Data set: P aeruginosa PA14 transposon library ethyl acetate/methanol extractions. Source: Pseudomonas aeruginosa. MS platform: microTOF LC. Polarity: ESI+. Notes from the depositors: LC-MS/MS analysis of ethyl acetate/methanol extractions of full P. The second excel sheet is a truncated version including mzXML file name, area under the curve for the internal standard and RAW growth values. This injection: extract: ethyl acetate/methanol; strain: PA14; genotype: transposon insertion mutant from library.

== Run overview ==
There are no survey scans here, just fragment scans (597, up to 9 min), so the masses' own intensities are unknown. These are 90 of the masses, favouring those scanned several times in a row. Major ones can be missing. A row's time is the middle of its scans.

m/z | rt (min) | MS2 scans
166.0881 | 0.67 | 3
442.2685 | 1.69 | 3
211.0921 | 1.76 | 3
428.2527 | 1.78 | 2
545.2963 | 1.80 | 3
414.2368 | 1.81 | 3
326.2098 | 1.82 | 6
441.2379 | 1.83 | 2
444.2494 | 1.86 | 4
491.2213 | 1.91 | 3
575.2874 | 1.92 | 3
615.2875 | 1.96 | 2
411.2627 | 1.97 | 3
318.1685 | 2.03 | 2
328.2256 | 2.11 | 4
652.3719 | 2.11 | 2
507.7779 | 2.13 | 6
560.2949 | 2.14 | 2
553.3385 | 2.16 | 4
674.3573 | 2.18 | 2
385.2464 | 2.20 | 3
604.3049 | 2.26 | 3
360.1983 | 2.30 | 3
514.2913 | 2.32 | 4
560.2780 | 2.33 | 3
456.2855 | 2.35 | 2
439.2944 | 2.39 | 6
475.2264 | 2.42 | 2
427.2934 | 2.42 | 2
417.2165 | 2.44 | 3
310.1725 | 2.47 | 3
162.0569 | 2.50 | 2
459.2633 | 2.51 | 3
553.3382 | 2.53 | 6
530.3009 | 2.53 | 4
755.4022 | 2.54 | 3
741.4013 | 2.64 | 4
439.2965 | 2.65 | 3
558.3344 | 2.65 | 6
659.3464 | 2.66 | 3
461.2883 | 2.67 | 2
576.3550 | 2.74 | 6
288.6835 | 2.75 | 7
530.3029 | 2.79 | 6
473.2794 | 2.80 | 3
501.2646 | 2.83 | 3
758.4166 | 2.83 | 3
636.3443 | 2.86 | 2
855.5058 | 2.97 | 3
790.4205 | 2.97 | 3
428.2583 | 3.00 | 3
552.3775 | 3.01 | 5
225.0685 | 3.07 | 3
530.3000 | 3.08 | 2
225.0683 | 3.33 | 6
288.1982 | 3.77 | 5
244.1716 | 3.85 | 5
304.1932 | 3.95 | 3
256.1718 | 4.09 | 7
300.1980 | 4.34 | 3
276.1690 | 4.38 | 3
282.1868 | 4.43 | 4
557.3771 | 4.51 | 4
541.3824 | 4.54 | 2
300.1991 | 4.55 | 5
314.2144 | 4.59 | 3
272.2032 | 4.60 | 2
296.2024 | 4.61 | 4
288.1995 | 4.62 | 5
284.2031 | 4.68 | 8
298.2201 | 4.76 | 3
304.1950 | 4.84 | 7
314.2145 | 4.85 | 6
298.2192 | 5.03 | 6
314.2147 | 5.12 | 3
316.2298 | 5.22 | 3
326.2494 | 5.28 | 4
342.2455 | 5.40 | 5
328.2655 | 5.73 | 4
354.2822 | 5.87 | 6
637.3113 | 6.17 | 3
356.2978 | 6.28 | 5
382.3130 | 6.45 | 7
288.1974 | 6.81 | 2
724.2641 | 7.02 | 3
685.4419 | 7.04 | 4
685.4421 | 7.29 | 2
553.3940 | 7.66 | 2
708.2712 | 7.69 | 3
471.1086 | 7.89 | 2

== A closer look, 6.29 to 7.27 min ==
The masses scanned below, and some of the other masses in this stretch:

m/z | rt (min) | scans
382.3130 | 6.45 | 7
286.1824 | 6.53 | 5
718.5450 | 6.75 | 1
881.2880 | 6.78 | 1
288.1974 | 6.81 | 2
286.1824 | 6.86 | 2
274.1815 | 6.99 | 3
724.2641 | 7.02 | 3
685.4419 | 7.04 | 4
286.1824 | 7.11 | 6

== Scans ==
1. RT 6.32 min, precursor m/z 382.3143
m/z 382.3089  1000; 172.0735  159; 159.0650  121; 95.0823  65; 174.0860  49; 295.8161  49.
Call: Composition C26H40NO+; not identified further. This scan alone may not settle the call.

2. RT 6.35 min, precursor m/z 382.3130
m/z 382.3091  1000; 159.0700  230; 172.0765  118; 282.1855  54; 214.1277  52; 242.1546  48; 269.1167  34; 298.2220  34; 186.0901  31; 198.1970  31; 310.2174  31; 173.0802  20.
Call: Likely formula C26H39NO ([M+H]+, ion C26H40NO+).

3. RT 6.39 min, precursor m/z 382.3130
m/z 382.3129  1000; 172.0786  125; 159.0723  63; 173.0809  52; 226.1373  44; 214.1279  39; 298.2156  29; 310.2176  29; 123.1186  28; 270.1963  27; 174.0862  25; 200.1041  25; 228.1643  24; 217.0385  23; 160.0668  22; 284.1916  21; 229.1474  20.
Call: Composition C26H40NO+; not identified further. This scan alone may not settle the call.

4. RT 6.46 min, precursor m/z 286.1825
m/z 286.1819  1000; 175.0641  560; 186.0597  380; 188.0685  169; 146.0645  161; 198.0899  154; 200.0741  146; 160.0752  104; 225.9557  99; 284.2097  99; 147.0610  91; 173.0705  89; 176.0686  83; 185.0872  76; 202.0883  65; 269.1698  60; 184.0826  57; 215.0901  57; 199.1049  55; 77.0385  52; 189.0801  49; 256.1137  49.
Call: Best ion formula, uncertain: C18H24NO2+. This scan alone may not settle the call.

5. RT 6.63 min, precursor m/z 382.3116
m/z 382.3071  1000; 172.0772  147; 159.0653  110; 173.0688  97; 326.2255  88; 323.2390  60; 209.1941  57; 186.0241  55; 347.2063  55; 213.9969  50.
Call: Composition C26H40NO+; not identified further. This scan alone may not settle the call.

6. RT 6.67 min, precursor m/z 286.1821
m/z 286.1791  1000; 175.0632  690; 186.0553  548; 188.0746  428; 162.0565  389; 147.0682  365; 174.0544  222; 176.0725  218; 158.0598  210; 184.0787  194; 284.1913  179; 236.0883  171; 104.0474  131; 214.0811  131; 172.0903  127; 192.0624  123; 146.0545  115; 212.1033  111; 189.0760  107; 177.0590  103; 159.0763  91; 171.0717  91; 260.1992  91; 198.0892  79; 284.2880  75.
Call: Likely formula C18H23NO2 ([M+H]+, ion C18H24NO2+). (p = 0.72).
Assigned peaks: 286.1791 = C18H24NO2+ precursor; 198.0892 = C13H12NO+ (C5H12O lost); 186.0553 = C11H8NO2+; 176.0725 = C10H10NO2+; 174.0544 = C10H8NO2+; 162.0565 = C9H8NO2+; 158.0598 = C10H8NO+
Structure candidates for C18H23NO2 [M+H]+, most likely first: 1-hydroxy-2-(non-1-en-1-yl)quinolin-4-one, CCCCCCCC=Cc1cc(=O)c2ccccc2n1O (14%); 1-hydroxy-2-[(E)-non-2-enyl]quinolin-4-one, CCCCCCC=CCc1cc(=O)c2ccccc2n1O (11%); 3-(3-cyclohexylpropyl)-4-hydroxy-1H-quinolin-2-one, O=c1[nH]c2ccccc2c(O)c1CCCC1CCCCC1 (4%); other (71%)

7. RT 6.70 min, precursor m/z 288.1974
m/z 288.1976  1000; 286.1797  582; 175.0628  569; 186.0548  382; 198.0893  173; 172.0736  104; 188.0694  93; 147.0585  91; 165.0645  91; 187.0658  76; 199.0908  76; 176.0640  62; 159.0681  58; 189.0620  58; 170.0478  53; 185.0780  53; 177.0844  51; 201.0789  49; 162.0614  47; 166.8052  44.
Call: Reads as calcium adduct ion (CaC17H30N+). (p = 0.56)

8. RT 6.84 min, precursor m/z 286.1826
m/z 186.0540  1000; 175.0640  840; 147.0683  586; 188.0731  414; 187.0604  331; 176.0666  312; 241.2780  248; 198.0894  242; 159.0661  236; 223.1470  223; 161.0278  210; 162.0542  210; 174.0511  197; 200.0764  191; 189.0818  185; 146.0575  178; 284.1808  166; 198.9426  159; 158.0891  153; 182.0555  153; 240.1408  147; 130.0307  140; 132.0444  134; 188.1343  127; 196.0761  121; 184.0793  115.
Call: Best ion formula, uncertain: C18H24NO2+. (p = 0.63).
Assigned peaks: 240.1408 = C16H18NO+ (C2H6O lost); 223.1470 = C17H19+ (CH5NO2 lost); 198.0894 = C13H12NO+ (C5H12O lost); 186.0540 = C11H8NO2+; 162.0542 = C9H8NO2+; 132.0444 = C8H6NO+
Structure candidates for C18H23NO2 [M+H]+, most likely first: 1-hydroxy-2-(non-1-en-1-yl)quinolin-4-one, CCCCCCCC=Cc1cc(=O)c2ccccc2n1O (15%); 1-hydroxy-2-[(E)-non-2-enyl]quinolin-4-one, CCCCCCC=CCc1cc(=O)c2ccccc2n1O (9%); other (76%)

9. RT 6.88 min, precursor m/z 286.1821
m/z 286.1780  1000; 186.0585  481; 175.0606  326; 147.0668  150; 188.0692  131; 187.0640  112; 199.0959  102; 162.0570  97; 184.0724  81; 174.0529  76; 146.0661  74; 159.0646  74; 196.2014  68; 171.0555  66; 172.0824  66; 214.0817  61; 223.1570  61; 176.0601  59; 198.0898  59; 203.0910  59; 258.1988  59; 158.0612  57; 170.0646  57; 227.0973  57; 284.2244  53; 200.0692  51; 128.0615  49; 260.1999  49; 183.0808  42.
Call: Best ion formula, uncertain: C18H24NO2+.

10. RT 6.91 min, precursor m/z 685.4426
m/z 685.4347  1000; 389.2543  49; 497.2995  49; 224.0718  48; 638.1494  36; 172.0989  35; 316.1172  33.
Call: Best ion formula, uncertain: C42H63NaO4P+. Another ion of the same compound would help confirm this. (p = 0.52)

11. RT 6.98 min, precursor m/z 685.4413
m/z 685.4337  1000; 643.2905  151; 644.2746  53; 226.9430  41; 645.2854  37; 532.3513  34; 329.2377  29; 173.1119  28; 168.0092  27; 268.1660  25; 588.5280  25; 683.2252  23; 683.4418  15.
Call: Best ion formula, uncertain: C42H63NaO4P+. Another ion of the same compound would help confirm this.

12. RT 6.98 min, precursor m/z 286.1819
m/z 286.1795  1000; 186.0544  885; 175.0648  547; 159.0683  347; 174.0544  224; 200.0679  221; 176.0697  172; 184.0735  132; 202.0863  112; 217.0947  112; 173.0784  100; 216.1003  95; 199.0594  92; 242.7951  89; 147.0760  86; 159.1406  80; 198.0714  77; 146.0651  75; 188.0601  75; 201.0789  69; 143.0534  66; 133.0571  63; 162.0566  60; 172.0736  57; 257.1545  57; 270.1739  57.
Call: Best ion formula, uncertain: C18H24NO2+. (p = 0.60).
Assigned peaks: 286.1795 = C18H24NO2+ precursor; 257.1545 = C17H21O2+ (CH3N lost); 216.1003 = C13H14NO2+ (C5H10 lost); 202.0863 = C12H12NO2+ (C6H12 lost); 186.0544 = C11H8NO2+; 174.0544 = C10H8NO2+; 162.0566 = C9H8NO2+
Structure candidates for C18H23NO2 [M+H]+, most likely first: 1-hydroxy-2-(non-1-en-1-yl)quinolin-4-one, CCCCCCCC=Cc1cc(=O)c2ccccc2n1O (15%); 1-hydroxy-2-[(E)-non-2-enyl]quinolin-4-one, CCCCCCC=CCc1cc(=O)c2ccccc2n1O (5%); other (80%)

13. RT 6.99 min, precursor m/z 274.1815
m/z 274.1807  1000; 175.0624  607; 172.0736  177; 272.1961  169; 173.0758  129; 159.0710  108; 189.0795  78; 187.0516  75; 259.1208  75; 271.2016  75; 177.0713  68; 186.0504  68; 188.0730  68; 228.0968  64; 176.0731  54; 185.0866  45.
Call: Best ion formula, uncertain: C17H24NO2+.

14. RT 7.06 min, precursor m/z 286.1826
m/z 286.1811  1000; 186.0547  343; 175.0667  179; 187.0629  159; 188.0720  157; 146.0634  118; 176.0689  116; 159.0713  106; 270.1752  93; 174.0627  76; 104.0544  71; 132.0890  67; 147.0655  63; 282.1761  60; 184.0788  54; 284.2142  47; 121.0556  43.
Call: Best ion formula, uncertain: C18H24NO2+. This scan alone may not settle the call.

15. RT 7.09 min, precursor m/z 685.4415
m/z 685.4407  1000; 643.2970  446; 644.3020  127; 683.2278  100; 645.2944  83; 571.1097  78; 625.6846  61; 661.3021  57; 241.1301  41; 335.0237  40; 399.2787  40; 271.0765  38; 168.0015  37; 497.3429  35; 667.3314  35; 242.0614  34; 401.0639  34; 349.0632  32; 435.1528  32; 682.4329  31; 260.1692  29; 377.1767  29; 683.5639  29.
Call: Best ion formula, uncertain: C42H63NaO4P+. Another ion of the same compound would help confirm this.

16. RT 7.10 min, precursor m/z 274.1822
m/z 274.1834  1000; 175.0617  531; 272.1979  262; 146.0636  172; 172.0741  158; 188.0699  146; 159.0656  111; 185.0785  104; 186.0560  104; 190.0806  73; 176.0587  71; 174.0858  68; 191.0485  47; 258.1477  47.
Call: Likely formula C17H23NO2 ([M+H]+, ion C17H24NO2+).

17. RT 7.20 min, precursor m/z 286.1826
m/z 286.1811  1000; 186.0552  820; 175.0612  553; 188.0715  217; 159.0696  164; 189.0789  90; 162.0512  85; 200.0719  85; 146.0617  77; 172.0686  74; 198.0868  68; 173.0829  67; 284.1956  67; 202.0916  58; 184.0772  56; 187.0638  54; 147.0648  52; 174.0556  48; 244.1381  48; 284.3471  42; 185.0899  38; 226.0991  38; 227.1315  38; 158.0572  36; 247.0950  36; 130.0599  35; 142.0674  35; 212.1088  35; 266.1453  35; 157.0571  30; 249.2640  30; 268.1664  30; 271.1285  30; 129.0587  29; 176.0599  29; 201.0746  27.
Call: Likely formula C18H23NO2 ([M+H]+, ion C18H24NO2+). (p = 0.83).
Assigned peaks: 286.1811 = C18H24NO2+ precursor; 212.1088 = C14H14NO+ (C4H10O lost); 200.0719 = C12H10NO2+ (C6H14 lost); 188.0715 = C11H10NO2+ (C7H14 lost); 186.0552 = C11H8NO2+; 184.0772 = C12H10NO+; 174.0556 = C10H8NO2+; 146.0617 = C9H8NO+

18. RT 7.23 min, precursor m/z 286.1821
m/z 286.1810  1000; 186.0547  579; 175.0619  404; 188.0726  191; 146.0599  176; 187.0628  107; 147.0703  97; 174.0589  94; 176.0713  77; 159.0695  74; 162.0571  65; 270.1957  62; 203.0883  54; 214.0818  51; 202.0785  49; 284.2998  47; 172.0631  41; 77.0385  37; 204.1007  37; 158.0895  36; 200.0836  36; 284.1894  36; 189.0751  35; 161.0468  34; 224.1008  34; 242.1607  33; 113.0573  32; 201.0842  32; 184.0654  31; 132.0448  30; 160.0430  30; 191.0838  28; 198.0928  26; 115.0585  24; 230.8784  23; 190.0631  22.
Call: Likely formula C18H23NO2 ([M+H]+, ion C18H24NO2+). (p = 0.91).
Assigned peaks: 286.1810 = C18H24NO2+ precursor; 204.1007 = C12H14NO2+ (C6H10 lost); 198.0928 = C13H12NO+ (C5H12O lost); 191.0838 = C15H11+; 188.0726 = C11H10NO2+ (C7H14 lost); 186.0547 = C11H8NO2+; 176.0713 = C10H10NO2+; 146.0599 = C9H8NO+; 132.0448 = C8H6NO+; 77.0385 = C6H5+

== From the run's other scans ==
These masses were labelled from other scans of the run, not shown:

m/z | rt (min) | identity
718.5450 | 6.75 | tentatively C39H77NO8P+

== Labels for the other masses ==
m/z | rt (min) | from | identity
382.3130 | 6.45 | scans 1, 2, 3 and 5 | probably C26H39NO [M+H]+
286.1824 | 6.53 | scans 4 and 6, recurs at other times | probably C18H23NO2 [M+H]+ (perhaps background, or a peak's tail)
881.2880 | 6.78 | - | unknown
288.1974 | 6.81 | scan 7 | probably a calcium adduct ion
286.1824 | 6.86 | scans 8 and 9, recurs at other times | tentatively C18H24NO2+ (perhaps background, or a peak's tail)
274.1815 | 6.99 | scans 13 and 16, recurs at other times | probably C17H23NO2 [M+H]+ (perhaps background, or a peak's tail)
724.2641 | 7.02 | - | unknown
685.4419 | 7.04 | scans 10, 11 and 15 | tentatively C42H63NaO4P+
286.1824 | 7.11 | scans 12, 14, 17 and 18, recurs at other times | probably C18H23NO2 [M+H]+ (perhaps background, or a peak's tail)